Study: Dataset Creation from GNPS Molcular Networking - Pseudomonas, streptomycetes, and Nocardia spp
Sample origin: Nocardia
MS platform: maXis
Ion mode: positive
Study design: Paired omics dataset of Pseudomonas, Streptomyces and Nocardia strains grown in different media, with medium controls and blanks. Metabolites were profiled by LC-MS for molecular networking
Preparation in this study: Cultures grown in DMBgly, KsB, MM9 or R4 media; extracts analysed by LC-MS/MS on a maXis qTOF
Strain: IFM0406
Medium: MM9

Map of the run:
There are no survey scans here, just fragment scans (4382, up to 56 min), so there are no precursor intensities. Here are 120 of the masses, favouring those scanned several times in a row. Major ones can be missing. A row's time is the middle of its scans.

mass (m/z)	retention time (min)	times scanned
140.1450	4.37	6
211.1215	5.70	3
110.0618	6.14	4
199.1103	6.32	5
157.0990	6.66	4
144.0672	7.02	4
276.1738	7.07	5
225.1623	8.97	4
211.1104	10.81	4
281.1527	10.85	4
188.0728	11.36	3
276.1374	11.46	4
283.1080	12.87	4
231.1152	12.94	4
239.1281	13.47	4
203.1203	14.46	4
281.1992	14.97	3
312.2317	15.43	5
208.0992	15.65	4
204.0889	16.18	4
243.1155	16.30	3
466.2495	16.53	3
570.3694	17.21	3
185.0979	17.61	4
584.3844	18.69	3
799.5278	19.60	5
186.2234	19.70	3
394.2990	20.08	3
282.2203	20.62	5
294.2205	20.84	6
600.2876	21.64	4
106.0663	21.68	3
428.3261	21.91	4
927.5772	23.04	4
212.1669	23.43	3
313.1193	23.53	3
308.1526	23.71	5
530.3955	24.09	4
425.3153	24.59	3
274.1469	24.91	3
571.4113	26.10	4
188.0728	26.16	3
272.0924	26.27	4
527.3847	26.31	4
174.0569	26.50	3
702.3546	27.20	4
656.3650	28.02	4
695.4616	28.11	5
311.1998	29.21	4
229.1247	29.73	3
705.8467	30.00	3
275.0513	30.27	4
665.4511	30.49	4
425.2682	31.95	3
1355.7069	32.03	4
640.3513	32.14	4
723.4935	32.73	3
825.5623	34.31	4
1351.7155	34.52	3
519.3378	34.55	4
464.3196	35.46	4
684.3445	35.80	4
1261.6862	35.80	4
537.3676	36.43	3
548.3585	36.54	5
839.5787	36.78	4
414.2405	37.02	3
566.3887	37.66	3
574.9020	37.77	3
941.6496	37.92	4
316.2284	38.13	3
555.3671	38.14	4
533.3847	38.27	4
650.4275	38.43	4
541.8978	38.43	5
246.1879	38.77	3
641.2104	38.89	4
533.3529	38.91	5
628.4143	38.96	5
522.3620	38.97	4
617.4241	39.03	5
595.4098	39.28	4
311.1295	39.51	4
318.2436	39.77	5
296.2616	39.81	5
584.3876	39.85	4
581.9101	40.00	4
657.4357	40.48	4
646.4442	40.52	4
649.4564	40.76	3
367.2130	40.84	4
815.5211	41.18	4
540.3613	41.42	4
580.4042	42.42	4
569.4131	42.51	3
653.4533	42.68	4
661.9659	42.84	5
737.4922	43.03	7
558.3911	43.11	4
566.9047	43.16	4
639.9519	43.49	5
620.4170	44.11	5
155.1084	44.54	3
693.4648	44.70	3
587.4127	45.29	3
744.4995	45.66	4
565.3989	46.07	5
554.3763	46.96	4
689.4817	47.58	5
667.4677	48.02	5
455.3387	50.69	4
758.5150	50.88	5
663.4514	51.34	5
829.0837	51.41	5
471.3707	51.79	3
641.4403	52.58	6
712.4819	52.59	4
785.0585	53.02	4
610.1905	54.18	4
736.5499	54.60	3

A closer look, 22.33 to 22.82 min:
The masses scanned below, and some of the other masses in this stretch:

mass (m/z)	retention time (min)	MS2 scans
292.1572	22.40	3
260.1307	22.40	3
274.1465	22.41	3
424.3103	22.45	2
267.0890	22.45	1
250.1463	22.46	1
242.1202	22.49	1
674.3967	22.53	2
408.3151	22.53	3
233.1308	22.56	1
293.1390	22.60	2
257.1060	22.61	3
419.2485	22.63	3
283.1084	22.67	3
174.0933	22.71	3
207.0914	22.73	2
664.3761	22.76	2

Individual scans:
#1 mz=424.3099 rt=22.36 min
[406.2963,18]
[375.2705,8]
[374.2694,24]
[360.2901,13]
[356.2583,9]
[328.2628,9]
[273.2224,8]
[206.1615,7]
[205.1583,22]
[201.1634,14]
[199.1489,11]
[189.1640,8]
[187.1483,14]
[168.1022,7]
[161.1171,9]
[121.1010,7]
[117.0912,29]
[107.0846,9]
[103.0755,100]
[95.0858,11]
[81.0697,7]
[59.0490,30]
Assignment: Ion formula C24H42NO5+; adduct and structure open. Estimated probability 0.99.
Assigned peaks:
406.2963 C24H40NO4+ loss of H2O
374.2694 C23H36NO3+
360.2901 C23H38NO2+ loss of CH2O2 + H2O
356.2583 C23H34NO2+
328.2628 C22H34NO+
273.2224 C19H29O+
205.1583 C14H21O+
201.1634 C15H21+
199.1489 C15H19+
189.1640 C14H21+
187.1483 C14H19+
168.1022 C9H14NO2+
161.1171 C8H17O3+
121.1010 C9H13+
117.0912 C6H13O2+
107.0846 C8H11+
103.0755 C5H11O2+
95.0858 C7H11+
81.0697 C6H9+
59.0490 C3H7O+

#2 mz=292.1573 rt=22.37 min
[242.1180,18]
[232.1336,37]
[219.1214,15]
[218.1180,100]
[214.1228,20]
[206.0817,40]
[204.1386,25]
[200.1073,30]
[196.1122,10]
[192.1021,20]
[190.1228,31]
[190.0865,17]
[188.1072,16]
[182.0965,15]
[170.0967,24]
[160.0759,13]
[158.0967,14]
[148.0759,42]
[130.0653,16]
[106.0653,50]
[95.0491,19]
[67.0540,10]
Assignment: Likely formula C16H21NO4 ([M+H]+, ion C16H22NO4+). Estimated probability 0.99.
Chance of each structure for C16H21NO4 [M+H]+:
Obscurolide A4, COCc1ccc(NC2CC(=O)OC2C=CC(C)O)cc1: 0.26
Obscurolide-B4, CC=CC(O)C1OC(=O)CC1Nc1ccc(COC)cc1: 0.09
other: 0.65
Assigned peaks:
242.1180 C15H16NO2+
232.1336 C14H18NO2+ loss of C2H4O2
218.1180 C13H16NO2+ loss of C3H6O2
214.1228 C14H16NO+ loss of C2H6O3
206.0817 C11H12NO3+ loss of C5H10O
204.1386 C13H18NO+ loss of C3H4O3
200.1073 C13H14NO+ loss of C3H8O3
196.1122 C14H14N+
192.1021 C11H14NO2+
190.1228 C12H16NO+
190.0865 C11H12NO2+
188.1072 C12H14NO+
182.0965 C13H12N+
170.0967 C12H12N+
160.0759 C10H10NO+
158.0967 C11H12N+
148.0759 C9H10NO+
130.0653 C9H8N+
106.0653 C7H8N+
95.0491 C6H7O+
67.0540 C5H7+

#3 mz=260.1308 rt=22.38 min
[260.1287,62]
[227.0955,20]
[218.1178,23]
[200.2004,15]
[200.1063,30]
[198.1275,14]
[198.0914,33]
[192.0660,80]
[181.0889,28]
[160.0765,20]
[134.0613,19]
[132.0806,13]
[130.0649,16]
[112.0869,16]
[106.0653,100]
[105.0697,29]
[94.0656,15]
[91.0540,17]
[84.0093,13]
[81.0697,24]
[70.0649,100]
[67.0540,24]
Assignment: Likely formula C15H17NO3 ([M+H]+, ion C15H18NO3+). Estimated probability 0.83.
Assigned peaks:
260.1287 C15H18NO3+ (precursor)
227.0955 C14H13NO2+•
218.1178 C13H16NO2+ loss of C2H2O
200.1063 C13H14NO+ loss of C2H4O2
198.1275 C14H16N+ loss of CH2O3
198.0914 C13H12NO+ loss of C2H6O2
192.0660 C10H10NO3+ loss of C5H8
181.0889 C13H11N+•
160.0765 C10H10NO+
134.0613 C8H8NO+
132.0806 C9H10N+
130.0649 C9H8N+
106.0653 C7H8N+
105.0697 C8H9+
94.0656 C6H8N+
91.0540 C7H7+
81.0697 C6H9+
70.0649 C4H8N+
67.0540 C5H7+

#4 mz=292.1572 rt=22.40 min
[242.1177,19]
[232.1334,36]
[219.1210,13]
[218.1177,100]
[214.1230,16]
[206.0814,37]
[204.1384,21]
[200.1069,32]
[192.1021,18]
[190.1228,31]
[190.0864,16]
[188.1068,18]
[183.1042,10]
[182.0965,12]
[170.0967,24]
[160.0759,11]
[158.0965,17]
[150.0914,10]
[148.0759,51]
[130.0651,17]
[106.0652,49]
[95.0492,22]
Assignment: Likely formula C16H21NO4 ([M+H]+, ion C16H22NO4+). Estimated probability 0.99.
Chance of each structure for C16H21NO4 [M+H]+:
Obscurolide A4, COCc1ccc(NC2CC(=O)OC2C=CC(C)O)cc1: 0.26
Obscurolide-B4, CC=CC(O)C1OC(=O)CC1Nc1ccc(COC)cc1: 0.09
other: 0.65
Assigned peaks:
242.1177 C15H16NO2+
232.1334 C14H18NO2+ loss of C2H4O2
218.1177 C13H16NO2+ loss of C3H6O2
214.1230 C14H16NO+ loss of C2H6O3
206.0814 C11H12NO3+ loss of C5H10O
204.1384 C13H18NO+ loss of C3H4O3
200.1069 C13H14NO+ loss of C3H8O3
192.1021 C11H14NO2+
190.1228 C12H16NO+
190.0864 C11H12NO2+
188.1068 C12H14NO+
182.0965 C13H12N+
170.0967 C12H12N+
160.0759 C10H10NO+
158.0965 C11H12N+
150.0914 C9H12NO+
148.0759 C9H10NO+
130.0651 C9H8N+
106.0652 C7H8N+
95.0492 C6H7O+

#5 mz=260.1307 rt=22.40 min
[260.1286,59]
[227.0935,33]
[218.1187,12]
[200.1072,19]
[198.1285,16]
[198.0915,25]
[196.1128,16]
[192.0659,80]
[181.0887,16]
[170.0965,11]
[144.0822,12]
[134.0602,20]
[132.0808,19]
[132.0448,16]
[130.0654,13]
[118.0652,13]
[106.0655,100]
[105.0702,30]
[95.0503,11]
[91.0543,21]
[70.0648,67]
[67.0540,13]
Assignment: Likely formula C15H17NO3 ([M+H]+, ion C15H18NO3+). Estimated probability 0.85.
Assigned peaks:
260.1286 C15H18NO3+ (precursor)
227.0935 C14H13NO2+•
218.1187 C13H16NO2+ loss of C2H2O
200.1072 C13H14NO+ loss of C2H4O2
198.1285 C14H16N+ loss of CH2O3
198.0915 C13H12NO+ loss of C2H6O2
196.1128 C14H14N+ loss of CH2O2 + H2O
192.0659 C10H10NO3+ loss of C5H8
181.0887 C13H11N+•
170.0965 C12H12N+ loss of C3H6O3
134.0602 C8H8NO+
132.0808 C9H10N+
132.0448 C8H6NO+
130.0654 C9H8N+
118.0652 C8H8N+
106.0655 C7H8N+
105.0702 C8H9+
95.0503 C6H7O+
91.0543 C7H7+
70.0648 C4H8N+
67.0540 C5H7+

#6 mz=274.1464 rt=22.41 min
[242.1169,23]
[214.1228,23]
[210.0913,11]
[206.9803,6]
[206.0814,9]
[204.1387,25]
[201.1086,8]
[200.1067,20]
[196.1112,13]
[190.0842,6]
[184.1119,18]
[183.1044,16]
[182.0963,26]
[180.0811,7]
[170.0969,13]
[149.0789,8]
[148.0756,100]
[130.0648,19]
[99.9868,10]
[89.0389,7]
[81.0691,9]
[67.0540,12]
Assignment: Comes out with scan 2, and the two masses fit one molecule, C16H21NO4, as [M+H]+ there and [M+H-H2O]+ here. So this ion is probably C16H20NO3+.
Assigned peaks:
242.1169 C15H16NO2+ loss of CH4O
214.1228 C14H16NO+ loss of C2H4O2
210.0913 C14H12NO+
206.0814 C11H12NO3+ loss of C5H8
204.1387 C13H18NO+ loss of C3H2O2
200.1067 C13H14NO+ loss of C3H6O2
196.1112 C14H14N+ loss of C2H6O3
184.1119 C13H14N+ loss of C3H6O3
183.1044 C13H13N+•
182.0963 C13H12N+ loss of C3H8O3
180.0811 C13H10N+
170.0969 C12H12N+
148.0756 C9H10NO+
130.0648 C9H8N+
89.0389 C7H5+
81.0691 C6H9+
67.0540 C5H7+

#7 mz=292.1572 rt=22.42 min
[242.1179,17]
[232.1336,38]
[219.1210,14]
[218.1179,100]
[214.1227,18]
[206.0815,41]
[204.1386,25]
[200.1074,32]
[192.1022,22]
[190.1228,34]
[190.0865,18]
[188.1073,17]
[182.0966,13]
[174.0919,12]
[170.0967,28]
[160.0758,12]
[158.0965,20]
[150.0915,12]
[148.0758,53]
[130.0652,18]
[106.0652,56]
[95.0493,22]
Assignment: Likely formula C16H21NO4 ([M+H]+, ion C16H22NO4+). Estimated probability 0.99.
Chance of each structure for C16H21NO4 [M+H]+:
Obscurolide A4, COCc1ccc(NC2CC(=O)OC2C=CC(C)O)cc1: 0.26
Obscurolide-B4, CC=CC(O)C1OC(=O)CC1Nc1ccc(COC)cc1: 0.09
other: 0.65
Assigned peaks:
242.1179 C15H16NO2+
232.1336 C14H18NO2+ loss of C2H4O2
218.1179 C13H16NO2+ loss of C3H6O2
214.1227 C14H16NO+ loss of C2H6O3
206.0815 C11H12NO3+ loss of C5H10O
204.1386 C13H18NO+ loss of C3H4O3
200.1074 C13H14NO+ loss of C3H8O3
192.1022 C11H14NO2+
190.1228 C12H16NO+
190.0865 C11H12NO2+
188.1073 C12H14NO+
182.0966 C13H12N+
174.0919 C11H12NO+
170.0967 C12H12N+
160.0758 C10H10NO+
158.0965 C11H12N+
150.0915 C9H12NO+
148.0758 C9H10NO+
130.0652 C9H8N+
106.0652 C7H8N+
95.0493 C6H7O+

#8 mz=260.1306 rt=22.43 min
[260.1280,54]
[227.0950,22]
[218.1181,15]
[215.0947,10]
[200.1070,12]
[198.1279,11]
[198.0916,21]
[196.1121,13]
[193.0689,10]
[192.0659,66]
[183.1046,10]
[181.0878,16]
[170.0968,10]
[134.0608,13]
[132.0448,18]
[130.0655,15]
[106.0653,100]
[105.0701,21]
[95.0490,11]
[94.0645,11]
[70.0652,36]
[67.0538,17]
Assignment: Likely formula C15H17NO3 ([M+H]+, ion C15H18NO3+). Estimated probability 0.85.
Assigned peaks:
260.1280 C15H18NO3+ (precursor)
227.0950 C14H13NO2+•
218.1181 C13H16NO2+ loss of C2H2O
215.0947 C13H13NO2+•
200.1070 C13H14NO+ loss of C2H4O2
198.1279 C14H16N+ loss of CH2O3
198.0916 C13H12NO+ loss of C2H6O2
196.1121 C14H14N+ loss of CH2O2 + H2O
192.0659 C10H10NO3+ loss of C5H8
183.1046 C13H13N+•
181.0878 C13H11N+•
170.0968 C12H12N+ loss of C3H6O3
134.0608 C8H8NO+
132.0448 C8H6NO+
130.0655 C9H8N+
106.0653 C7H8N+
105.0701 C8H9+
95.0490 C6H7O+
94.0645 C6H8N+
70.0652 C4H8N+
67.0538 C5H7+

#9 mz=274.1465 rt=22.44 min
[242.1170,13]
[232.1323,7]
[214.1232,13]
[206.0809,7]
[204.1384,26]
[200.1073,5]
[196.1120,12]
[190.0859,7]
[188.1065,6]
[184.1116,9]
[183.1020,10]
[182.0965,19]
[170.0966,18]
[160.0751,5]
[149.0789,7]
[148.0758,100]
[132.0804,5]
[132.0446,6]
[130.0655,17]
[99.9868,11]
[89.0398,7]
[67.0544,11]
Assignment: Comes out with scan 2, and together they fit one molecule, C16H21NO4, as [M+H]+ there and [M+H-H2O]+ here. The ion is then C16H20NO3+.
Assigned peaks:
242.1170 C15H16NO2+ loss of CH4O
232.1323 C14H18NO2+ loss of C2H2O
214.1232 C14H16NO+ loss of C2H4O2
206.0809 C11H12NO3+ loss of C5H8
204.1384 C13H18NO+ loss of C3H2O2
200.1073 C13H14NO+ loss of C3H6O2
196.1120 C14H14N+ loss of C2H6O3
190.0859 C11H12NO2+ loss of C5H8O
188.1065 C12H14NO+ loss of C4H6O2
184.1116 C13H14N+ loss of C3H6O3
183.1020 C10H15O3+ loss of C6H5N
182.0965 C13H12N+ loss of C3H8O3
170.0966 C12H12N+
160.0751 C10H10NO+
148.0758 C9H10NO+
132.0804 C9H10N+
132.0446 C8H6NO+
130.0655 C9H8N+
89.0398 C7H5+
67.0544 C5H7+

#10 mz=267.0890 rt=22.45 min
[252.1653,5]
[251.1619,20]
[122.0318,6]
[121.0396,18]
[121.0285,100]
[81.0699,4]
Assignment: Best ion formula, uncertain: C13H15O6+. Estimated probability 0.60.
Assigned peaks:
121.0285 C7H5O2+
81.0699 C6H9+

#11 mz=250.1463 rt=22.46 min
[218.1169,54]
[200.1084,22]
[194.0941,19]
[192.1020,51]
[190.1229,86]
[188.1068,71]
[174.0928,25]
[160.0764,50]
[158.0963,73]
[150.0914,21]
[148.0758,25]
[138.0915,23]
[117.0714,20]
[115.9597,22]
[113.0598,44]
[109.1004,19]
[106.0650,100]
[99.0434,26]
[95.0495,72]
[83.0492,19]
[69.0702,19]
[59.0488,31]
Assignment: Ion formula C14H20NO3+; adduct and structure open. Estimated probability 0.97.
Assigned peaks:
218.1169 C13H16NO2+ loss of CH4O
200.1084 C13H14NO+
194.0941 C11H14O3+•
192.1020 C11H14NO2+ loss of C3H6O
190.1229 C12H16NO+ loss of C2H4O2
188.1068 C12H14NO+ loss of C2H6O2
160.0764 C10H10NO+ loss of C4H10O2
158.0963 C11H12N+ loss of C3H8O3
150.0914 C9H12NO+
148.0758 C9H10NO+
138.0915 C8H12NO+
113.0598 C6H9O2+
109.1004 C8H13+
106.0650 C7H8N+
99.0434 C5H7O2+
95.0495 C6H7O+
83.0492 C5H7O+
69.0702 C5H9+
59.0488 C3H7O+

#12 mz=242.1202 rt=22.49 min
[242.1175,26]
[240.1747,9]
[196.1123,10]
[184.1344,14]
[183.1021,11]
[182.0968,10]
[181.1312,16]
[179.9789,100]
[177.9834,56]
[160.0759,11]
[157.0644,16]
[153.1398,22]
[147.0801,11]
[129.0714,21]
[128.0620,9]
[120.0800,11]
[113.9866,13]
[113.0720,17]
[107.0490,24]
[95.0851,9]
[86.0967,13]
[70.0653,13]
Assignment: Best ion formula, uncertain: C15H16NO2+. This ion alone may not settle the call. Much of the strong signal is not assigned to this ion.

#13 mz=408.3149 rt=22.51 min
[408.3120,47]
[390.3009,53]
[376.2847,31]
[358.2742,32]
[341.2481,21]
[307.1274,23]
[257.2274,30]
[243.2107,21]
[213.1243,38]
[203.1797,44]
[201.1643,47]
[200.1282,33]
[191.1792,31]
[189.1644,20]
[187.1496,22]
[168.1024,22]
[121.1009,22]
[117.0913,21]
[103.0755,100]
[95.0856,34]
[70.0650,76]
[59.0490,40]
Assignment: Likely formula C24H41NO4 ([M+H]+, ion C24H42NO4+). Estimated probability 0.99.
Assigned peaks:
408.3120 C24H42NO4+ (precursor)
390.3009 C24H40NO3+ loss of H2O
376.2847 C23H38NO3+ loss of CH4O
358.2742 C23H36NO2+
341.2481 C23H33O2+
257.2274 C19H29+
243.2107 C18H27+
203.1797 C15H23+
201.1643 C15H21+
200.1282 C10H18NO3+
191.1792 C14H23+
189.1644 C14H21+
187.1496 C14H19+
168.1024 C9H14NO2+
121.1009 C9H13+
117.0913 C6H13O2+
103.0755 C5H11O2+
95.0856 C7H11+
70.0650 C4H8N+
59.0490 C3H7O+

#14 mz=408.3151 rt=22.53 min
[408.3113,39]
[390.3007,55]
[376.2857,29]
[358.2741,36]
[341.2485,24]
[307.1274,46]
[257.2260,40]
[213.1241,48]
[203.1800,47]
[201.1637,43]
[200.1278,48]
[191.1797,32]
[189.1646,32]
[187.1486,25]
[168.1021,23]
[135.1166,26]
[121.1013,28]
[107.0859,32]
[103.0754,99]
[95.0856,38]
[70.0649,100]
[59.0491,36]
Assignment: Likely formula C24H41NO4 ([M+H]+, ion C24H42NO4+). Estimated probability 0.99.
Assigned peaks:
408.3113 C24H42NO4+ (precursor)
390.3007 C24H40NO3+ loss of H2O
376.2857 C23H38NO3+ loss of CH4O
358.2741 C23H36NO2+
341.2485 C23H33O2+
257.2260 C19H29+
203.1800 C15H23+
201.1637 C15H21+
200.1278 C10H18NO3+
191.1797 C14H23+
189.1646 C14H21+
187.1486 C14H19+
168.1021 C9H14NO2+
135.1166 C10H15+
121.1013 C9H13+
107.0859 C8H11+
103.0754 C5H11O2+
95.0856 C7H11+
70.0649 C4H8N+
59.0491 C3H7O+

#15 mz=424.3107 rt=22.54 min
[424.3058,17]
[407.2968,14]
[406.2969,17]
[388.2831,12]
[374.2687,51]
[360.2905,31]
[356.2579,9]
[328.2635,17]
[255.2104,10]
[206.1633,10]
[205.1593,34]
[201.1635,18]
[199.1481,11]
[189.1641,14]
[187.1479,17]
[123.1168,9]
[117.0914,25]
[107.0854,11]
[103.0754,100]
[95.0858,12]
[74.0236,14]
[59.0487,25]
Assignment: Likely formula C24H41NO5 ([M+H]+, ion C24H42NO5+). Estimated probability 0.95.
Assigned peaks:
424.3058 C24H42NO5+ (precursor)
406.2969 C24H40NO4+ loss of H2O
388.2831 C24H38NO3+ loss of 2 H2O
374.2687 C23H36NO3+
360.2905 C23H38NO2+ loss of CH2O2 + H2O
356.2579 C23H34NO2+
328.2635 C22H34NO+
205.1593 C14H21O+
201.1635 C15H21+
199.1481 C15H19+
189.1641 C14H21+
187.1479 C14H19+
123.1168 C9H15+
117.0914 C6H13O2+
107.0854 C8H11+
103.0754 C5H11O2+
95.0858 C7H11+
74.0236 C2H4NO2+
59.0487 C3H7O+

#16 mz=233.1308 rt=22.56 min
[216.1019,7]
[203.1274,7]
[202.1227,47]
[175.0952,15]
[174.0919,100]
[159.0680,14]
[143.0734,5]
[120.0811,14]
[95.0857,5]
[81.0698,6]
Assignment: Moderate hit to Melatonin, C(CNC(C)=O)c1c[nH]c2ccc(OC)cc12; C13H16N2O2 as [M+H]+. The formula is firmer than the structure. The isomer Aminoglutethimide (CCC1(c2ccc(N)cc2)CCC(=O)NC1=O) fits about as well. Belongs to Organoheterocyclic compounds / Indoles and derivatives.
Assigned peaks:
216.1019 C13H14NO2+ loss of NH3
174.0919 C11H12NO+ loss of C2H5NO
159.0680 C10H9NO+•

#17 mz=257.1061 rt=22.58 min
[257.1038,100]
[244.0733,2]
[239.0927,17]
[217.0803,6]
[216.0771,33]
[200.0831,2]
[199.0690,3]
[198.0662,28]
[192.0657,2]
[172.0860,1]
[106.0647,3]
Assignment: Ion formula C13H13N4O2+; adduct and structure open. Estimated probability 1.00.
Assigned peaks:
257.1038 C13H13N4O2+ (precursor)
239.0927 C13H11N4O+ loss of H2O
216.0771 C11H10N3O2+ loss of C2H3N
198.0662 C11H8N3O+ loss of C2H5NO
172.0860 C10H10N3+ loss of C3H3NO2
106.0647 C7H8N+

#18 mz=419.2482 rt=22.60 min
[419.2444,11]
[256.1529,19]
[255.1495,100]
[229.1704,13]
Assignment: Likely formula C25H30N4O2 ([M+H]+, ion C25H31N4O2+). Estimated probability 0.73.
Assigned peaks:
419.2444 C25H31N4O2+ (precursor)
255.1495 C16H19N2O+
229.1704 C15H21N2+

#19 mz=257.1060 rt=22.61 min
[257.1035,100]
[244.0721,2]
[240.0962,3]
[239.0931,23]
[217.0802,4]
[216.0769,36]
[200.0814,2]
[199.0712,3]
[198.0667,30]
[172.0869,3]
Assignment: Ion formula C13H13N4O2+; adduct and structure open. Estimated probability 1.00.
Assigned peaks:
257.1035 C13H13N4O2+ (precursor)
239.0931 C13H11N4O+ loss of H2O
216.0769 C11H10N3O2+ loss of C2H3N
200.0814 C11H10N3O+ loss of C2H3NO
198.0667 C11H8N3O+ loss of C2H5NO
172.0869 C10H10N3+ loss of C3H3NO2

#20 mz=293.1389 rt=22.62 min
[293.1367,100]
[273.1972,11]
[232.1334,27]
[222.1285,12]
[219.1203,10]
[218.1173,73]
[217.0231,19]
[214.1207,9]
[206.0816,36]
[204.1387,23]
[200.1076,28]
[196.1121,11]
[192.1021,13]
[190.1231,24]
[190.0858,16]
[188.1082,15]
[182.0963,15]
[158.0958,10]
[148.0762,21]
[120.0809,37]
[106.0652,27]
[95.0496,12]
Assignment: Reads as calcium adduct ion (CaC14H25N2S+). Estimated probability 0.54.

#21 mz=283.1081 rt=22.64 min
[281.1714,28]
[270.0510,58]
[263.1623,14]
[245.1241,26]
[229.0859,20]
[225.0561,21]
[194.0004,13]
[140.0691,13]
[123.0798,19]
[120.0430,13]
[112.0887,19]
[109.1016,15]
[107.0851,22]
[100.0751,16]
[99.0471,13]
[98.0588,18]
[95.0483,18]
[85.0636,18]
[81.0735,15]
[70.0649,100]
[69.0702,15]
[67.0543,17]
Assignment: Small ions: 109.1016 C8H13+, 107.0851 C8H11+, 70.0649 C4H8N+, 69.0702 C5H9+, 67.0543 C5H7+. Often a marker: 70.0649 (proline immonium); isomers are possible. Formula: undetermined. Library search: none.

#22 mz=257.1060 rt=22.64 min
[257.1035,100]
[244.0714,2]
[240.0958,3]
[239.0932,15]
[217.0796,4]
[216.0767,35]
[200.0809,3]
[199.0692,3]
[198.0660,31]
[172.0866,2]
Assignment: Ion formula C13H13N4O2+; adduct and structure open. Estimated probability 1.00.
Assigned peaks:
257.1035 C13H13N4O2+ (precursor)
239.0932 C13H11N4O+ loss of H2O
216.0767 C11H10N3O2+ loss of C2H3N
200.0809 C11H10N3O+ loss of C2H3NO
198.0660 C11H8N3O+ loss of C2H5NO
172.0866 C10H10N3+ loss of C3H3NO2

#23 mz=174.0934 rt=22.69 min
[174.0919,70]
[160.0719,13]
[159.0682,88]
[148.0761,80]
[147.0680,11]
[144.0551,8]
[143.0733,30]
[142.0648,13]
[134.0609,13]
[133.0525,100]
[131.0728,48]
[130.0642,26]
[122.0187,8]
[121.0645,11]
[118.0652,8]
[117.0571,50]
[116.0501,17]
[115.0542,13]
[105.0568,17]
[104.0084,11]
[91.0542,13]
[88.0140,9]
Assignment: Ion formula C11H12NO+; adduct and structure open. Estimated probability 0.99. Likely class: Indoles and derivatives.
Assigned peaks:
174.0919 C11H12NO+ (precursor)
159.0682 C10H9NO+•
148.0761 C9H10NO+ loss of C2H2
147.0680 C9H9NO+•
143.0733 C10H9N+•
142.0648 C10H8N+ loss of CH4O
134.0609 C8H8NO+ loss of C3H4
133.0525 C8H7NO+•
131.0728 C9H9N+•
130.0642 C9H8N+ loss of C2H4O
121.0645 C8H9O+ loss of C3H3N
118.0652 C8H8N+ loss of C3H4O
117.0571 C8H7N+•
116.0501 C8H6N+ loss of C3H6O
115.0542 C9H7+ loss of C2H5NO
105.0568 C7H7N+•
91.0542 C7H7+ loss of C4H5NO

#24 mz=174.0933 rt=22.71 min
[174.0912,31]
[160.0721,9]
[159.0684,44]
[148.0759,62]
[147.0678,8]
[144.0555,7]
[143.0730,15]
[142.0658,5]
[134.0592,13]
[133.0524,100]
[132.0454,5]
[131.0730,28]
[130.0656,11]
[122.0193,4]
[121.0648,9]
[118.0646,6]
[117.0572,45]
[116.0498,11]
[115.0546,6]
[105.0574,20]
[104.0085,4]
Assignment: Ion formula C11H12NO+; adduct and structure open. Estimated probability 0.99. Likely class: Indoles and derivatives.
Assigned peaks:
174.0912 C11H12NO+ (precursor)
159.0684 C10H9NO+•
148.0759 C9H10NO+ loss of C2H2
143.0730 C10H9N+•
142.0658 C10H8N+ loss of CH4O
134.0592 C8H8NO+ loss of C3H4
133.0524 C8H7NO+•
132.0454 C8H6NO+ loss of C3H6
131.0730 C9H9N+•
130.0656 C9H8N+ loss of C2H4O
121.0648 C8H9O+ loss of C3H3N
118.0646 C8H8N+ loss of C3H4O
117.0572 C8H7N+•
116.0498 C8H6N+ loss of C3H6O
115.0546 C9H7+ loss of C2H5NO
105.0574 C7H7N+•

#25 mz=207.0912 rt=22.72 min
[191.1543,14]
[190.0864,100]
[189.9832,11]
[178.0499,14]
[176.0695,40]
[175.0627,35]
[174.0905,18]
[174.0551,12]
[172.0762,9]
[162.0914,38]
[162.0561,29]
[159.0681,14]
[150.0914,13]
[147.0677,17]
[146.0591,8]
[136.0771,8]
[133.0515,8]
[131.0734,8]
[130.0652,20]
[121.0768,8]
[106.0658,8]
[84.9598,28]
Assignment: Reads as calcium adduct ion (CaC8H18NONa+). Estimated probability 0.70.

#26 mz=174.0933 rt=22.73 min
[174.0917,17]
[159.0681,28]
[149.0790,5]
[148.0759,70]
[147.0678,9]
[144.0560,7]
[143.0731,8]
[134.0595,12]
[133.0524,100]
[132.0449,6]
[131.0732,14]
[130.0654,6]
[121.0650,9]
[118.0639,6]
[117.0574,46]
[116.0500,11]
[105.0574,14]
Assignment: Ion formula C11H12NO+; adduct and structure open. Estimated probability 0.99. Likely class: Indoles and derivatives.
Assigned peaks:
174.0917 C11H12NO+ (precursor)
159.0681 C10H9NO+•
148.0759 C9H10NO+ loss of C2H2
134.0595 C8H8NO+ loss of C3H4
133.0524 C8H7NO+•
132.0449 C8H6NO+ loss of C3H6
131.0732 C9H9N+•
130.0654 C9H8N+ loss of C2H4O
121.0650 C8H9O+ loss of C3H3N
117.0574 C8H7N+•
116.0500 C8H6N+ loss of C3H6O
105.0574 C7H7N+•

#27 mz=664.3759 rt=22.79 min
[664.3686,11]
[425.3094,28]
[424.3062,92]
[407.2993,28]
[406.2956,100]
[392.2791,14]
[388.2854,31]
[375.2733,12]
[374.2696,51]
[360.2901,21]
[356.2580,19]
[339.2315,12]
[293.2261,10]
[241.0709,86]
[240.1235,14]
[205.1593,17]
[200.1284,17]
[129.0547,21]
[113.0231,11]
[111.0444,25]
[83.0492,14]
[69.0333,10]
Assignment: Likely formula C35H53NO11 ([M+H]+, ion C35H54NO11+). Estimated probability 0.84. Likely class: Steroids and steroid derivatives.
Assigned peaks:
664.3686 C35H54NO11+ (precursor)
424.3062 C24H42NO5+
406.2956 C24H40NO4+
392.2791 C23H38NO4+
388.2854 C24H38NO3+
374.2696 C23H36NO3+
360.2901 C23H38NO2+
356.2580 C23H34NO2+
339.2315 C23H31O2+
293.2261 C22H29+
241.0709 C11H13O6+
240.1235 C12H18NO4+
205.1593 C14H21O+
200.1284 C10H18NO3+
129.0547 C6H9O3+
113.0231 C5H5O3+
111.0444 C6H7O2+
83.0492 C5H7O+
69.0333 C4H5O+

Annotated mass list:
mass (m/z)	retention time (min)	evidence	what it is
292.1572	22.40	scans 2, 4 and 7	probably C16H21NO4 [M+H]+
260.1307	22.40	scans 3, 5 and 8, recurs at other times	probably C15H17NO3 [M+H]+ (perhaps background, or a peak's tail)
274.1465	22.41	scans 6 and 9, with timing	probably [M+H-H2O]+ of the molecule that gives 292.1572 (C16H21NO4)
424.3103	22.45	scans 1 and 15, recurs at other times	probably C24H41NO5 [M+H]+ (perhaps background, or a peak's tail)
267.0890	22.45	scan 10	tentatively C13H15O6+
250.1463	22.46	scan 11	C14H20NO3+
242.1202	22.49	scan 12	tentatively C15H16NO2+ (the spectrum may be mixed)
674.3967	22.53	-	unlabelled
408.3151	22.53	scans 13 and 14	probably C24H41NO4 [M+H]+
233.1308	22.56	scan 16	tentatively Melatonin or an isomer, C13H16N2O2 [M+H]+
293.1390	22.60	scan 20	probably a calcium adduct ion
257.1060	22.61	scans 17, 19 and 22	C13H13N4O2+
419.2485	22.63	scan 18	probably C25H30N4O2 [M+H]+
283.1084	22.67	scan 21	unlabelled
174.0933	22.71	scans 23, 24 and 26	C11H12NO+
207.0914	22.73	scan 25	probably a calcium adduct ion
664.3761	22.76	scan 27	probably C35H53NO11 [M+H]+

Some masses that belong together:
- At 22.40 min, 2 masses probably come from one molecule, C16H21NO4: 292.1572 [M+H]+ and 274.1465 [M+H-H2O]+.